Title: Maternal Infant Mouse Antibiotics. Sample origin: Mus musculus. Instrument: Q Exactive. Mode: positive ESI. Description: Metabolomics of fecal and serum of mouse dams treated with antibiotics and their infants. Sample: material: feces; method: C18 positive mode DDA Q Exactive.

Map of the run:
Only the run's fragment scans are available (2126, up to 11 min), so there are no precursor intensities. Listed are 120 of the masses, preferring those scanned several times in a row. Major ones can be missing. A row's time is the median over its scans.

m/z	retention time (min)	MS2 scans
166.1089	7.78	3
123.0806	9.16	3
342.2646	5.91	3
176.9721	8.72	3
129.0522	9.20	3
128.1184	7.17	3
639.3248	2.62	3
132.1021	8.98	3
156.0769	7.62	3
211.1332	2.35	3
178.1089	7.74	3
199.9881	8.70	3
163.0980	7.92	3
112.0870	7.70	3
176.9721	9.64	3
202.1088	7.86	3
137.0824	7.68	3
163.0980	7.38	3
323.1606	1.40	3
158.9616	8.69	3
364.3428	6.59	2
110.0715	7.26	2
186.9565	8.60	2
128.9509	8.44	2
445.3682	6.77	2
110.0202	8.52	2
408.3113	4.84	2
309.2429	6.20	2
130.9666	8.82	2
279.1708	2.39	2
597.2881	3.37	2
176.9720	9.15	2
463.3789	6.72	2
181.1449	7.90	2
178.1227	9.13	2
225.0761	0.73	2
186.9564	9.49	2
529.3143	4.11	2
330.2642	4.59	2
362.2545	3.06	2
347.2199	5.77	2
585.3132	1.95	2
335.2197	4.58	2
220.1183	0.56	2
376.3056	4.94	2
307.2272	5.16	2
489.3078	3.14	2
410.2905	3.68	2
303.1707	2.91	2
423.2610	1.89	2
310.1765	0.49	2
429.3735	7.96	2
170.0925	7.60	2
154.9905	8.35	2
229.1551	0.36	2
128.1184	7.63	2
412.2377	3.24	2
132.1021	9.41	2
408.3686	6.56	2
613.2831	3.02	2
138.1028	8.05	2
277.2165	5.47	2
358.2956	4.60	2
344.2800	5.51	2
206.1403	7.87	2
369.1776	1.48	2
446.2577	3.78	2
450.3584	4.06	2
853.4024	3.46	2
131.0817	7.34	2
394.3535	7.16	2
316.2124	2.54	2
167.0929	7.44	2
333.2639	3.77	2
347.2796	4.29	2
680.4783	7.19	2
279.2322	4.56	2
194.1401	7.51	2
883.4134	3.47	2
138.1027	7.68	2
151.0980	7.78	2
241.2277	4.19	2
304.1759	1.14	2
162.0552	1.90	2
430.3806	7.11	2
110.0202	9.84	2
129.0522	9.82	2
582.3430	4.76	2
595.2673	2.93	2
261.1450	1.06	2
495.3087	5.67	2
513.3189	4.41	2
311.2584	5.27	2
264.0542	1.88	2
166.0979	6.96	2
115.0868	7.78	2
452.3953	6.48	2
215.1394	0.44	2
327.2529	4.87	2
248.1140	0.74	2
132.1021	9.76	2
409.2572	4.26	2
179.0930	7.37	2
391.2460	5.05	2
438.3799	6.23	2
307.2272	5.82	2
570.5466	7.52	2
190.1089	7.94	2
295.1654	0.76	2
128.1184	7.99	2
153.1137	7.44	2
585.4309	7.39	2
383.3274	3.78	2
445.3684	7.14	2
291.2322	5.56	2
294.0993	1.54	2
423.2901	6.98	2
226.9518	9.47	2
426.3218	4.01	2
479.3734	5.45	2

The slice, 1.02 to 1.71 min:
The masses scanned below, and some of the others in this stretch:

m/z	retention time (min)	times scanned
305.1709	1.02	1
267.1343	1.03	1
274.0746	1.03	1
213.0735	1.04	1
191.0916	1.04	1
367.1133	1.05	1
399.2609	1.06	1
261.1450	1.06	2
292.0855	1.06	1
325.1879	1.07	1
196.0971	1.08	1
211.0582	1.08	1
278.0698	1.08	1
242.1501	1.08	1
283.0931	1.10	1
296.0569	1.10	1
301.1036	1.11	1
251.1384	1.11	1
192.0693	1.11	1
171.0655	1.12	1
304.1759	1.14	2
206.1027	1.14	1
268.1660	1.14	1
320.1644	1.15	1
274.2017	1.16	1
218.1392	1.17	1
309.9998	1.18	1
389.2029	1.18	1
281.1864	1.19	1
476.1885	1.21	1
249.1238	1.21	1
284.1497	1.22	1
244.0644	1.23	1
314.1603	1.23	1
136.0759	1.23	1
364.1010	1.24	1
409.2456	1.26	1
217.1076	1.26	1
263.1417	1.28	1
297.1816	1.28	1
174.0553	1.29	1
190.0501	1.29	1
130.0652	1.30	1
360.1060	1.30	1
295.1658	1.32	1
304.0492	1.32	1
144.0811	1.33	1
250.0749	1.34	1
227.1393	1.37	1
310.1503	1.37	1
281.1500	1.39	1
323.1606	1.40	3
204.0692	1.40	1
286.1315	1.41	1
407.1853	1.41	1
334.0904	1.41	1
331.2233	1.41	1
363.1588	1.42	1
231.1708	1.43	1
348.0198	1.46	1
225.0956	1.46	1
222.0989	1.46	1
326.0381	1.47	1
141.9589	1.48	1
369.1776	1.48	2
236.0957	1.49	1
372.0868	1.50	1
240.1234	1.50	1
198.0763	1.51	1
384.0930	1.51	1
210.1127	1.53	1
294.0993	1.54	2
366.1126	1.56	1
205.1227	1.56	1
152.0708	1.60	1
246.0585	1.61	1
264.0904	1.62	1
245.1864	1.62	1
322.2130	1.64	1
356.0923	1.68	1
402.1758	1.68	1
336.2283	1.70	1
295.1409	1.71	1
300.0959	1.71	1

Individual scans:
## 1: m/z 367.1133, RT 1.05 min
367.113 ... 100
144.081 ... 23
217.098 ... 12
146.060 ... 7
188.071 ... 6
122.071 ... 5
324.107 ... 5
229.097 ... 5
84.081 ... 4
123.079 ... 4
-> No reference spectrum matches. No confident formula. Mass differences fit HNCO to 324.107. By mass alone: 146.060 C9H8NO+, 144.081 C10H10N+, 122.071 C6H8N3+, 84.081 C5H10N+.

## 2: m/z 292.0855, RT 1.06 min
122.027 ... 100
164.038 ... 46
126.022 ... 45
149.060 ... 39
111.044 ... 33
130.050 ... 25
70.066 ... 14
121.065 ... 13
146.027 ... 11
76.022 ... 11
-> Likely formula C11H17NO6S ([M+H]+, ion C11H18NO6S+). Likely class: Carboxylic acids and derivatives.
Peak assignments:
- m/z 70.066 C4H8N+
- m/z 76.022 C2H6NS+
- m/z 111.044 C6H7O2+
- m/z 121.065 C8H9O+
- m/z 122.027 C3H8NO2S+
- m/z 126.022 C2H8NO3S+
- m/z 130.050 C5H8NO3+
- m/z 146.027 C5H8NO2S+
- m/z 149.060 C9H9O2+
- m/z 164.038 C5H10NO3S+

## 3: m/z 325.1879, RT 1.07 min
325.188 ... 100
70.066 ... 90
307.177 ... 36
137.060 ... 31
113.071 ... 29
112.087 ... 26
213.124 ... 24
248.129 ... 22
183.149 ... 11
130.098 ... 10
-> Ion C15H25N4O4+; neutral C15H24N4O4, RDBE 6; structure open.
Peak assignments:
- m/z 70.066 C4H8N+
- m/z 112.087 C5H10N3+
- m/z 113.071 C5H9N2O+
- m/z 130.098 C5H12N3O+
- m/z 137.060 C8H9O2+
- m/z 183.149 C10H19N2O+
- m/z 213.124 C10H17N2O3+
- m/z 248.129 C14H18NO3+
- m/z 307.177 C15H23N4O3+
- m/z 325.188 C15H25N4O4+ (precursor)

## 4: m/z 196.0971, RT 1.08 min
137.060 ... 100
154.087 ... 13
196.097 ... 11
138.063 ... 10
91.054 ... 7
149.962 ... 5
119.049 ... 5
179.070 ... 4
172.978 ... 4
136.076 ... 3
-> Formula C10H13NO3, ion [M+H]+. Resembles N-Acetyldopamine (c1cc(O)c(O)cc1CCNC(C)=O) but not peak for peak; possibly an isomer. (Phenols).
Peak assignments:
- m/z 91.054 C7H7+
- m/z 119.049 C8H7O+
- m/z 137.060 C8H9O2+
- m/z 154.087 C8H12NO2+
- m/z 179.070 C10H11O3+
- m/z 196.097 C10H14NO3+ (precursor)

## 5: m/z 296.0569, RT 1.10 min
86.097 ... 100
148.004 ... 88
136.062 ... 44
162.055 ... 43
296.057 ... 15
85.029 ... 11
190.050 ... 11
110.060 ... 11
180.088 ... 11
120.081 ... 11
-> Ion formula probably C11H15NNaO5S+.
Peak assignments:
- m/z 85.029 C4H5O2+
- m/z 86.097 C5H12N+
- m/z 110.060 C6H8NO+
- m/z 120.081 C8H10N+
- m/z 162.055 C9H8NO2+
- m/z 190.050 C10H8NO3+
- m/z 296.057 C11H15NNaO5S+ (precursor)

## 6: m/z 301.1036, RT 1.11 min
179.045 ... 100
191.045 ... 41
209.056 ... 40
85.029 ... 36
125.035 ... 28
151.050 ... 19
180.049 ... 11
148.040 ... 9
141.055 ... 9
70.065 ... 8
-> Likely formula C12H16N2O7 ([M+H]+, ion C12H17N2O7+).
Peak assignments:
- m/z 70.065 C4H8N+
- m/z 85.029 C4H5O2+
- m/z 125.035 C5H5N2O2+
- m/z 141.055 C7H9O3+
- m/z 148.040 C8H6NO2+
- m/z 151.050 C7H7N2O2+
- m/z 179.045 C8H7N2O3+
- m/z 191.045 C9H7N2O3+
- m/z 209.056 C9H9N2O4+

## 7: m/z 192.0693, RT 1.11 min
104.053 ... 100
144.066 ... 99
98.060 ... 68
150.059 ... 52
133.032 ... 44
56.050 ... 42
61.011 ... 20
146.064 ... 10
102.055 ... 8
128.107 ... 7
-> [M+H]+ of N-acetyl-dl-methionine (C7H13NO3S); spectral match. C(CCSC)(N=C(C)O)C(=O)O Ambiguous: CCCC(=O)NC(CS)C(=O)O fits too. (Organic acids and derivatives / Carboxylic acids and derivatives).
Peak assignments:
- m/z 56.050 C3H6N+
- m/z 61.011 C2H5S+
- m/z 98.060 C5H8NO+
- m/z 102.055 C4H8NO2+
- m/z 104.053 C4H10NS+
- m/z 133.032 C5H9O2S+
- m/z 144.066 C6H10NO3+
- m/z 146.064 C6H12NOS+
- m/z 150.059 C5H12NO2S+

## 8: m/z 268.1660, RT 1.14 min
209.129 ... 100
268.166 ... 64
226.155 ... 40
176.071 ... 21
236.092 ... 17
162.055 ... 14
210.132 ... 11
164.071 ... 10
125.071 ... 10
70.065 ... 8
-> Ion formula probably C13H22N3O3+.
Possible structures for C13H21N3O3 [M+H]+ (probability):
- CC(=O)NCCCCC1NC(=O)C2CCCN2C1=O (in silico): 0.14
- none of these: 0.86
Peak assignments:
- m/z 70.065 C4H8N+
- m/z 125.071 C6H9N2O+
- m/z 164.071 C9H10NO2+
- m/z 176.071 C10H10NO2+
- m/z 209.129 C11H17N2O2+
- m/z 226.155 C11H20N3O2+
- m/z 268.166 C13H22N3O3+ (precursor)

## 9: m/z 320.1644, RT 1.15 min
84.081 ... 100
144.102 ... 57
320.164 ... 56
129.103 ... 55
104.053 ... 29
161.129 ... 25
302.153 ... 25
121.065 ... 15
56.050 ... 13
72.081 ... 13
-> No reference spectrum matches. Candidate ion formulas, none certain: C13H26N3O4S+ 0.26. Mass differences fit H2O to 302.153. By mass alone: 161.129 C7H17N2O2+, 144.102 C7H14NO2+, 129.103 C6H13N2O+, 121.065 C8H9O+, 84.081 C5H10N+, 72.081 C4H10N+, 56.050 C3H6N+.

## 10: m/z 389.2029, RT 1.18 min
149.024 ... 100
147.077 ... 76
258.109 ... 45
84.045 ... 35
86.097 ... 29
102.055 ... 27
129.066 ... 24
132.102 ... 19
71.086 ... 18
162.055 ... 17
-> Likely formula C16H28N4O7 ([M+H]+, ion C16H29N4O7+).
Peak assignments:
- m/z 71.086 C5H11+
- m/z 84.045 C4H6NO+
- m/z 86.097 C5H12N+
- m/z 102.055 C4H8NO2+
- m/z 129.066 C5H9N2O2+
- m/z 132.102 C6H14NO2+
- m/z 147.077 C5H11N2O3+
- m/z 149.024 C8H5O3+
- m/z 162.055 C9H8NO2+
- m/z 258.109 C10H16N3O5+

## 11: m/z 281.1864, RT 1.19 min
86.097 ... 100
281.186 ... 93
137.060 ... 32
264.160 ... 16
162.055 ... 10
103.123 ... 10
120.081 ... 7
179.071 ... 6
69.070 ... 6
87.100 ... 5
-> Likely formula C15H24N2O3 ([M+H]+, ion C15H25N2O3+). Likely class: Phenols.
Possible structures for C15H24N2O3 [M+H]+ (probability):
- COc1cc(CCC(=O)NCCCCCN)ccc1O (in silico): 0.21
- none of these: 0.79
Peak assignments:
- m/z 69.070 C5H9+
- m/z 86.097 C5H12N+
- m/z 103.123 C5H15N2+
- m/z 120.081 C8H10N+
- m/z 137.060 C8H9O2+
- m/z 179.071 C10H11O3+
- m/z 264.160 C15H22NO3+
- m/z 281.186 C15H25N2O3+ (precursor)

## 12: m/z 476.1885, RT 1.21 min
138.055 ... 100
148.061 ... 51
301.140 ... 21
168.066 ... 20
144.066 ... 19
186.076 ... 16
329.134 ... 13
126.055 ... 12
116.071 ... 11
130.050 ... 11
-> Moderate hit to (anNAM)-Ae, CC(=O)NC1C2OCC(O2)C(O)C1OC(C)C(=O)NC(C)C(=O)NC(CCC(=O)O)C(=O)O; C19H29N3O11 as [M+H]+. The formula is firmer than the structure. Class: Organic acids and derivatives / Carboxylic acids and derivatives.
Peak assignments:
- m/z 116.071 C5H10NO2+
- m/z 126.055 C6H8NO2+
- m/z 130.050 C5H8NO3+
- m/z 138.055 C7H8NO2+
- m/z 144.066 C6H10NO3+
- m/z 148.061 C5H10NO4+
- m/z 168.066 C8H10NO3+
- m/z 186.076 C8H12NO4+
- m/z 301.140 C13H21N2O6+
- m/z 329.134 C14H21N2O7+

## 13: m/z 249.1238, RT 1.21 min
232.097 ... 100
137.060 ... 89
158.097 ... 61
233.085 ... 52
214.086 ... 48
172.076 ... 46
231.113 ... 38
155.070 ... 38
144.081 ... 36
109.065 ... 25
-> The ion is C13H17N2O3+.
Peak assignments:
- m/z 109.065 C7H9O+
- m/z 137.060 C8H9O2+
- m/z 144.081 C10H10N+
- m/z 155.070 C8H11O3+
- m/z 158.097 C11H12N+
- m/z 172.076 C11H10NO+
- m/z 214.086 C13H12NO2+
- m/z 231.113 C13H15N2O2+
- m/z 232.097 C13H14NO3+

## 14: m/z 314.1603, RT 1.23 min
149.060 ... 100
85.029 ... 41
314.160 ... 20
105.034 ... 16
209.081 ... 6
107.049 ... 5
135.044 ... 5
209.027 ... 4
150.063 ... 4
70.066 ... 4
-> The ion is C15H24NO6+. Likely class: Fatty Acyls.
Peak assignments:
- m/z 70.066 C4H8N+
- m/z 85.029 C4H5O2+
- m/z 105.034 C7H5O+
- m/z 107.049 C7H7O+
- m/z 135.044 C8H7O2+
- m/z 149.060 C9H9O2+
- m/z 209.081 C11H13O4+
- m/z 314.160 C15H24NO6+ (precursor)

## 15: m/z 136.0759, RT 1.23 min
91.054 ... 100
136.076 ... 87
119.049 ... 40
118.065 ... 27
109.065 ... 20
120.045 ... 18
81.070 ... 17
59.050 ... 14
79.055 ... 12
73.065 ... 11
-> The ion is C8H10NO+.
Peak assignments:
- m/z 59.050 C3H7O+
- m/z 79.055 C6H7+
- m/z 81.070 C6H9+
- m/z 91.054 C7H7+
- m/z 109.065 C7H9O+
- m/z 118.065 C8H8N+
- m/z 119.049 C8H7O+
- m/z 120.045 C7H6NO+
- m/z 136.076 C8H10NO+ (precursor)

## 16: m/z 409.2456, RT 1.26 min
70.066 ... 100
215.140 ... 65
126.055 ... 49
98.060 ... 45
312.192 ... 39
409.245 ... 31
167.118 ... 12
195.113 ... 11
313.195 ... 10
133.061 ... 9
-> Likely formula C20H32N4O5 ([M+H]+, ion C20H33N4O5+). Likely class: Polypeptides.
Possible structures for C20H32N4O5 [M+H]+ (probability):
- CC(C)C(NC(=O)C1CCCN1C(=O)C1CCCN1C(=O)C1CCCN1)C(=O)O (in silico): 0.22
- none of these: 0.78
Peak assignments:
- m/z 70.066 C4H8N+
- m/z 98.060 C5H8NO+
- m/z 126.055 C6H8NO2+
- m/z 133.061 C4H9N2O3+
- m/z 167.118 C9H15N2O+
- m/z 195.113 C10H15N2O2+
- m/z 215.140 C10H19N2O3+
- m/z 312.192 C15H26N3O4+
- m/z 409.245 C20H33N4O5+ (precursor)

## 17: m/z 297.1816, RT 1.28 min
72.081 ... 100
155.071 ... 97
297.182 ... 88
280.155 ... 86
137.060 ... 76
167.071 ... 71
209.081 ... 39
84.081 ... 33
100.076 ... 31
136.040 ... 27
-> The ion is C15H25N2O4+.
Peak assignments:
- m/z 72.081 C4H10N+
- m/z 84.081 C5H10N+
- m/z 100.076 C5H10NO+
- m/z 136.040 C7H6NO2+
- m/z 137.060 C8H9O2+
- m/z 155.071 C8H11O3+
- m/z 167.071 C9H11O3+
- m/z 209.081 C11H13O4+
- m/z 280.155 C15H22NO4+
- m/z 297.182 C15H25N2O4+ (precursor)

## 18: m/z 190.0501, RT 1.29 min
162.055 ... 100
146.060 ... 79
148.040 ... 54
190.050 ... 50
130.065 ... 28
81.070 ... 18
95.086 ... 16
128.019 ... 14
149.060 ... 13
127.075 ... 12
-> Likely formula C10H7NO3 ([M+H]+, ion C10H8NO3+).
Peak assignments:
- m/z 146.060 C9H8NO+
- m/z 148.040 C8H6NO2+
- m/z 162.055 C9H8NO2+
- m/z 190.050 C10H8NO3+ (precursor)

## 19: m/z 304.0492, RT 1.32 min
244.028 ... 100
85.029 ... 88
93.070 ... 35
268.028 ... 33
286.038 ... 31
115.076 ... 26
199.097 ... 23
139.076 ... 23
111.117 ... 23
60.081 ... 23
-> The ion is C11H14NO7S+. A better scan would help confirm this.
Peak assignments:
- m/z 60.081 C3H10N+
- m/z 85.029 C4H5O2+
- m/z 93.070 C7H9+
- m/z 115.076 C6H11O2+
- m/z 139.076 C8H11O2+
- m/z 244.028 C9H10NO5S+
- m/z 268.028 C11H10NO5S+
- m/z 286.038 C11H12NO6S+

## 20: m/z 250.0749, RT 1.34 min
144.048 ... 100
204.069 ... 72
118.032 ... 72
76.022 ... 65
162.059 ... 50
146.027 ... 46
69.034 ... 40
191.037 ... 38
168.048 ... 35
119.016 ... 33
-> Likely formula C9H15NO5S ([M+H]+, ion C9H16NO5S+). Likely class: Carboxylic acids and derivatives.
Possible structures for C9H15NO5S [M+H]+ (probability):
- CC(=O)NC(CSCC(C)C(=O)O)C(=O)O: 0.35
- 3-[(2R)-2-acetamido-2-carboxyethyl]sulfanylbutanoic acid, CC(=O)NC(CSC(C)CC(=O)O)C(=O)O: 0.26
- none of these: 0.39
Peak assignments:
- m/z 69.034 C4H5O+
- m/z 76.022 C2H6NS+
- m/z 118.032 C4H8NOS+
- m/z 119.016 C4H7O2S+
- m/z 144.048 C6H10NOS+
- m/z 146.027 C5H8NO2S+
- m/z 162.059 C6H12NO2S+
- m/z 168.048 C8H10NOS+
- m/z 191.037 C7H11O4S+
- m/z 204.069 C8H14NO3S+

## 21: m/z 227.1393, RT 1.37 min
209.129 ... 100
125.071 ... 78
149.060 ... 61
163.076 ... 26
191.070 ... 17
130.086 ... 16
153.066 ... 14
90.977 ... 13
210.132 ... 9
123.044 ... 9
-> Likely formula C11H18N2O3 ([M+H]+, ion C11H19N2O3+). Likely class: Carboxylic acids and derivatives.
Possible structures for C11H18N2O3 [M+H]+ (probability):
- Cyclo-(L-Pro-4-OH-Leu), CC(C)(O)CC1NC(=O)C2CCCN2C1=O: 0.08
- cyclo(2-Hydroxy-Pro-Leu), CC(C)CC1NC(=O)C2(O)CCCN2C1=O: 0.07
- none of these: 0.85
Peak assignments:
- m/z 123.044 C7H7O2+
- m/z 125.071 C6H9N2O+
- m/z 130.086 C6H12NO2+
- m/z 149.060 C9H9O2+
- m/z 153.066 C7H9N2O2+
- m/z 163.076 C10H11O2+
- m/z 209.129 C11H17N2O2+

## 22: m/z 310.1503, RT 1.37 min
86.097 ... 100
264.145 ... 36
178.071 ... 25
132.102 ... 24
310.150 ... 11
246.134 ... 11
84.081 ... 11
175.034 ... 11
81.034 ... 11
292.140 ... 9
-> Likely formula C12H23NO8 ([M+H]+, ion C12H24NO8+). Likely class: Carboxylic acids and derivatives.
Possible structures for C12H23NO8 [M+H]+ (probability):
- CCC(C)C(NC(=O)C(O)C(O)C(O)C(O)CO)C(=O)O (in silico): 0.16
- CC(C)CC(NC(=O)C(O)C(O)C(O)C(O)CO)C(=O)O: 0.12
- none of these: 0.72
Peak assignments:
- m/z 81.034 C5H5O+
- m/z 84.081 C5H10N+
- m/z 86.097 C5H12N+
- m/z 132.102 C6H14NO2+
- m/z 178.071 C6H12NO5+
- m/z 246.134 C11H20NO5+
- m/z 264.145 C11H22NO6+
- m/z 292.140 C12H22NO7+
- m/z 310.150 C12H24NO8+ (precursor)

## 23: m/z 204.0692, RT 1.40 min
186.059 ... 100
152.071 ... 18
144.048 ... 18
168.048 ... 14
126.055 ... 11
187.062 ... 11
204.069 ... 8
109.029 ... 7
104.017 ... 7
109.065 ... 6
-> The ion is C8H14NO3S+.
Peak assignments:
- m/z 104.017 C3H6NOS+
- m/z 109.029 C6H5O2+
- m/z 109.065 C7H9O+
- m/z 126.055 C6H8NO2+
- m/z 144.048 C6H10NOS+
- m/z 152.071 C8H10NO2+
- m/z 168.048 C8H10NOS+
- m/z 186.059 C8H12NO2S+
- m/z 204.069 C8H14NO3S+ (precursor)

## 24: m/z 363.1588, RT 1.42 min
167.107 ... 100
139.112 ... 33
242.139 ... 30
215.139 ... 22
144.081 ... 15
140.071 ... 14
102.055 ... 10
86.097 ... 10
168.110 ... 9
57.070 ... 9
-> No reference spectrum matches. Candidate ion formulas, none certain: C15H27N2O6S+ 0.49. By mass alone: 167.107 C10H15O2+, 144.081 C10H10N+, 140.071 C7H10NO2+, 139.112 C9H15O+, 102.055 C4H8NO2+, 86.097 C5H12N+, 57.070 C4H9+.

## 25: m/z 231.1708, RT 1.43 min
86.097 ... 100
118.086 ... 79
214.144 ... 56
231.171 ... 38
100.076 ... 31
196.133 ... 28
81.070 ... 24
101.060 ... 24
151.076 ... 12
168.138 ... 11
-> Likely formula C11H22N2O3 ([M+H]+, ion C11H23N2O3+). Likely class: Carboxylic acids and derivatives.
Peak assignments:
- m/z 81.070 C6H9+
- m/z 86.097 C5H12N+
- m/z 100.076 C5H10NO+
- m/z 101.060 C5H9O2+
- m/z 118.086 C5H12NO2+
- m/z 168.138 C10H18NO+
- m/z 196.133 C11H18NO2+
- m/z 214.144 C11H20NO3+
- m/z 231.171 C11H23N2O3+ (precursor)

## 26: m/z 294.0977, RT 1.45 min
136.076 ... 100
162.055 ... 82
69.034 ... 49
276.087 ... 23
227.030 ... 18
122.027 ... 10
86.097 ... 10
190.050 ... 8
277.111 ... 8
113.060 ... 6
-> The ion is C14H16NO6+.
Peak assignments:
- m/z 69.034 C4H5O+
- m/z 113.060 C6H9O2+
- m/z 136.076 C8H10NO+
- m/z 162.055 C9H8NO2+
- m/z 190.050 C10H8NO3+
- m/z 276.087 C14H14NO5+

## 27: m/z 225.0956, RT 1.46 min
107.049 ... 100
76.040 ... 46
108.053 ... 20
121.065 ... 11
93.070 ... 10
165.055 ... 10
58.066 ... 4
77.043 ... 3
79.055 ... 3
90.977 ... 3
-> Tentatively 2-[3-(4-hydroxyphenyl)propanoylamino]acetic acid, O=C(O)CNC(=O)CCc1ccc(O)cc1 (C11H13NO4, [M+H]+). Likely class: Carboxylic acids and derivatives. The selected precursor is its M+1 isotope peak.

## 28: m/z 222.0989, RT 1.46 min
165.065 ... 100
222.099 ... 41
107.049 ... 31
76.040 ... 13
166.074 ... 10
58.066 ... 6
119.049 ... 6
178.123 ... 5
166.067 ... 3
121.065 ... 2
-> The ion is C9H12N5O2+. Likely class: Pteridines and derivatives.
Peak assignments:
- m/z 58.066 C3H8N+
- m/z 76.040 C2H6NO2+
- m/z 165.065 C6H7N5O+•
- m/z 166.074 C8H10N2O2+•
- m/z 222.099 C9H12N5O2+ (precursor)

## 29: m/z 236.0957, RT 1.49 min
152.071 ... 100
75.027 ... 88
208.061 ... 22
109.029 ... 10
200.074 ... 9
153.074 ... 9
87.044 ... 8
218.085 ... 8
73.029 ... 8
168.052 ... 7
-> Likely formula C9H17NO4S ([M+H]+, ion C9H18NO4S+).
Possible structures for C9H17NO4S [M+H]+ (probability):
- CSCCNC(=O)CC(C)(O)CC(=O)O (in silico): 0.12
- none of these: 0.88
Peak assignments:
- m/z 73.029 C3H5O2+
- m/z 75.027 C3H7S+
- m/z 87.044 C4H7O2+
- m/z 109.029 C6H5O2+
- m/z 152.071 C8H10NO2+
- m/z 200.074 C9H14NO2S+
- m/z 218.085 C9H16NO3S+

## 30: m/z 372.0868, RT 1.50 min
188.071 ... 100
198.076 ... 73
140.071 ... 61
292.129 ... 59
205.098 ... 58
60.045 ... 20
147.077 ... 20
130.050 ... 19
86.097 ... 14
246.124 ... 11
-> Likely formula C14H17N3O7S ([M+H]+, ion C14H18N3O7S+). Likely class: Carboxylic acids and derivatives.
Possible structures for C14H17N3O7S [M+H]+ (probability):
- NC(COS(=O)(=O)O)C(=O)NC(Cc1c[nH]c2ccccc12)C(=O)O (in silico): 0.21
- none of these: 0.79
Peak assignments:
- m/z 60.045 C2H6NO+
- m/z 86.097 C5H12N+
- m/z 130.050 C5H8NO3+
- m/z 140.071 C7H10NO2+
- m/z 147.077 C5H11N2O3+
- m/z 188.071 C11H10NO2+
- m/z 198.076 C9H12NO4+
- m/z 205.098 C11H13N2O2+
- m/z 246.124 C13H16N3O2+
- m/z 292.129 C14H18N3O4+

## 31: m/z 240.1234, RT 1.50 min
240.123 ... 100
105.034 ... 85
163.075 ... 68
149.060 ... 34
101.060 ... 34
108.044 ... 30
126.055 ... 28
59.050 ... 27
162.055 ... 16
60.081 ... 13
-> Ion formula probably C12H18NO4+.
Peak assignments:
- m/z 59.050 C3H7O+
- m/z 60.081 C3H10N+
- m/z 101.060 C5H9O2+
- m/z 105.034 C7H5O+
- m/z 108.044 C6H6NO+
- m/z 126.055 C6H8NO2+
- m/z 149.060 C9H9O2+
- m/z 162.055 C9H8NO2+
- m/z 163.075 C10H11O2+
- m/z 240.123 C12H18NO4+ (precursor)

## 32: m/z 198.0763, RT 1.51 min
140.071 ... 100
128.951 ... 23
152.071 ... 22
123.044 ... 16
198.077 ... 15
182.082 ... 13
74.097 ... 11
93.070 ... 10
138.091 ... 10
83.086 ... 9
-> The ion is C9H12NO4+.
Peak assignments:
- m/z 83.086 C6H11+
- m/z 93.070 C7H9+
- m/z 123.044 C7H7O2+
- m/z 140.071 C7H10NO2+
- m/z 152.071 C8H10NO2+
- m/z 198.077 C9H12NO4+ (precursor)

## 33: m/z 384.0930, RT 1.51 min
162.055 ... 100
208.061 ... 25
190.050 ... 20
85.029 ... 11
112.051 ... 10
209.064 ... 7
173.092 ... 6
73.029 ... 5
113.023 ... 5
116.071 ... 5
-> Likely formula C16H17NO10 ([M+H]+, ion C16H18NO10+). Likely class: Organooxygen compounds.
Peak assignments:
- m/z 73.029 C3H5O2+
- m/z 85.029 C4H5O2+
- m/z 113.023 C5H5O3+
- m/z 116.071 C5H10NO2+
- m/z 162.055 C9H8NO2+
- m/z 190.050 C10H8NO3+
- m/z 208.061 C10H10NO4+

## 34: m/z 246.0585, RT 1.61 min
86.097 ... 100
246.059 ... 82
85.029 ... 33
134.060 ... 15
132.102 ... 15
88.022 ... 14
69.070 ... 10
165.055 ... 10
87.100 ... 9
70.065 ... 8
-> Ion formula probably C13H12NO2S+. This spectrum alone may not be enough to confirm it.

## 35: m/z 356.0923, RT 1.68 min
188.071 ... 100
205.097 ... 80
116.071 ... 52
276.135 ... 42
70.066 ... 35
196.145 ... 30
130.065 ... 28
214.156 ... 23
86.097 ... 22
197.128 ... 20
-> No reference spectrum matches. Candidate ion formulas, none certain: C14H18N3O6S+ 0.09. Mass differences fit SO3 to 276.135. By mass alone: 130.065 C9H8N+, 116.071 C5H10NO2+, 86.097 C5H12N+, 70.066 C4H8N+.

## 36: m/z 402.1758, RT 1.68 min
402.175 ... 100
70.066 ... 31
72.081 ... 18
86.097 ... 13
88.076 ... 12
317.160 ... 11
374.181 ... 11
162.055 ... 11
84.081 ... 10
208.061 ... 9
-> Ion formula probably C18H28NO9+. Likely class: Cinnamic acids and derivatives. A better scan would help confirm this.
Peak assignments:
- m/z 162.055 C9H8NO2+
- m/z 208.061 C10H10NO4+
- m/z 317.160 C15H25O7+
- m/z 374.181 C17H28NO8+
- m/z 402.175 C18H28NO9+ (precursor)

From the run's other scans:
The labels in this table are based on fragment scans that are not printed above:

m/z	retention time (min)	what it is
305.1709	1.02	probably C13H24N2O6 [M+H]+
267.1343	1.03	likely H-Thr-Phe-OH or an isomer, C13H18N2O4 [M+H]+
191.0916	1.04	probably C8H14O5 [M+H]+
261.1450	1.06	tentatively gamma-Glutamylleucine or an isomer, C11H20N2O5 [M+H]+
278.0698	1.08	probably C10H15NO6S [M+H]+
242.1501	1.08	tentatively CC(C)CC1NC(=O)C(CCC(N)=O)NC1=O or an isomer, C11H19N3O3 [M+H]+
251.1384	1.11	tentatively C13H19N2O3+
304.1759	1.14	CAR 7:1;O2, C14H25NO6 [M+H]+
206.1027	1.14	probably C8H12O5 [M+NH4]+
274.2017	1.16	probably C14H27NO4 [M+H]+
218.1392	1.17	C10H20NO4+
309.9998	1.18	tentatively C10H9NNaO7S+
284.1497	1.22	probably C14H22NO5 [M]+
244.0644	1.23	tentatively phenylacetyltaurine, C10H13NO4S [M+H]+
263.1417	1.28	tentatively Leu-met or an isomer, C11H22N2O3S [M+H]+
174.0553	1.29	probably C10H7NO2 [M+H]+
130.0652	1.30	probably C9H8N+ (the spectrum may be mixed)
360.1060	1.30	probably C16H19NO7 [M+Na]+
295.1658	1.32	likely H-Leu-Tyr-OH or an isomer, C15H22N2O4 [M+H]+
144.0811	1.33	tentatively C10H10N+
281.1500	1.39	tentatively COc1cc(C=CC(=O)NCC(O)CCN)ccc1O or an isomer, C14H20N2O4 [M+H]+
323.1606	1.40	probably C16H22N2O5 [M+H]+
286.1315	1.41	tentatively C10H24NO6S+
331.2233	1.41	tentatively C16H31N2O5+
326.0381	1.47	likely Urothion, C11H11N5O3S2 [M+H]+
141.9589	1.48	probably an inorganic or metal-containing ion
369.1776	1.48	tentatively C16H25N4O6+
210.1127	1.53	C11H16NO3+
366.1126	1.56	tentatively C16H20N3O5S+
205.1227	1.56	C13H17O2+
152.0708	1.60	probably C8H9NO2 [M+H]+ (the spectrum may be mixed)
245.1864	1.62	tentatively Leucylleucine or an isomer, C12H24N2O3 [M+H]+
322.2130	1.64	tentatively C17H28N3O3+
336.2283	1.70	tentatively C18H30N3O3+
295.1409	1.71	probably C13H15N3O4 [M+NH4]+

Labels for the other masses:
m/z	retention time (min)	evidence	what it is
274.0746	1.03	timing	probably [M+H-H2O]+ of the molecule that gives 292.0855 (C11H17NO6S)
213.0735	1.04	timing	probably [M+Na]+ of the molecule that gives 191.0916 (C8H14O5)
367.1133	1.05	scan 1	unknown
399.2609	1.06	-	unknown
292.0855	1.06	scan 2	probably C11H17NO6S [M+H]+
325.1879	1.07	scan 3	C15H25N4O4+
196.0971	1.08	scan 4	tentatively N-Acetyldopamine or an isomer, C10H13NO3 [M+H]+
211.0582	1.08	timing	probably [M+Na]+ of the molecule that gives 206.1027 (C8H12O5)
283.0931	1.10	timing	probably [M+H-H2O]+ of the molecule that gives 301.1036 (C12H16N2O7)
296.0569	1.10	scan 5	tentatively C11H15NNaO5S+
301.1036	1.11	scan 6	probably C12H16N2O7 [M+H]+
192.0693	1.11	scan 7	putatively N-acetyl-dl-methionine or an isomer, C7H13NO3S [M+H]+
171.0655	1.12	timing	probably [M+H-H2O]+ of the molecule that gives 206.1027 (C8H12O5)
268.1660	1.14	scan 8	tentatively C13H22N3O3+
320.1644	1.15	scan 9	unknown
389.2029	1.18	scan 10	probably C16H28N4O7 [M+H]+
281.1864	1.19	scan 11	probably C15H24N2O3 [M+H]+
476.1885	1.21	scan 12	tentatively (anNAM)-Ae or an isomer, C19H29N3O11 [M+H]+
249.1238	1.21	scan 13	C13H17N2O3+
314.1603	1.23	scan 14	C15H24NO6+
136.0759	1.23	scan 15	C8H10NO+
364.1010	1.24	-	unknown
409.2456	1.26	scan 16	probably C20H32N4O5 [M+H]+
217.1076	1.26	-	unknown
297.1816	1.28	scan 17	C15H25N2O4+
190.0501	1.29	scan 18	probably C10H7NO3 [M+H]+
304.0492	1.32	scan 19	probably C11H14NO7S+
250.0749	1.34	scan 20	probably C9H15NO5S [M+H]+
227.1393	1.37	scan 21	probably C11H18N2O3 [M+H]+
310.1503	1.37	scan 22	probably C12H23NO8 [M+H]+
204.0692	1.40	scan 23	C8H14NO3S+
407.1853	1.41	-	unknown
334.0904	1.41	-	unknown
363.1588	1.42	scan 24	unknown
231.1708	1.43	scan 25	probably C11H22N2O3 [M+H]+
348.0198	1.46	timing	probably [M+Na]+ of the molecule that gives 326.0381 (likely Urothion)
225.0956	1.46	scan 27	perhaps an isotope peak of C11H14NO4+
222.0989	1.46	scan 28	C9H12N5O2+
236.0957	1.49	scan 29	probably C9H17NO4S [M+H]+
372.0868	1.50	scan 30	probably C14H17N3O7S [M+H]+
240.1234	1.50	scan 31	tentatively C12H18NO4+
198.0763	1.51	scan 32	C9H12NO4+
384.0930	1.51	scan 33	probably C16H17NO10 [M+H]+
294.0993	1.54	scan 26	C14H16NO6+
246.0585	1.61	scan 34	tentatively C13H12NO2S+
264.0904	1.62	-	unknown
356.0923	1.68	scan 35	unknown
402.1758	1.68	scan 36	tentatively C18H28NO9+
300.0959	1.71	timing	probably [M+Na]+ of the molecule that gives 295.1409 (C13H15N3O4)

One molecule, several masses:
- At 1.04 min, 2 masses probably come from one molecule, C8H14O5: 191.0916 [M+H]+ and 213.0735 [M+Na]+.
- At 1.06 min, 2 masses probably come from one molecule, C11H17NO6S: 292.0855 [M+H]+ and 274.0746 [M+H-H2O]+.
- At 1.11 min, 2 masses probably come from one molecule, C12H16N2O7: 301.1036 [M+H]+ and 283.0931 [M+H-H2O]+.
- At 1.14 min, 3 masses probably come from one molecule, C8H12O5: 206.1027 [M+NH4]+, 211.0582 [M+Na]+ and 171.0655 [M+H-H2O]+.
- At 1.47 min, 2 masses probably come from one molecule, likely Urothion (C11H11N5O3S2): 326.0381 [M+H]+ and 348.0198 [M+Na]+.
- At 1.71 min, 2 masses probably come from one molecule, C13H15N3O4: 295.1409 [M+NH4]+ and 300.0959 [M+Na]+.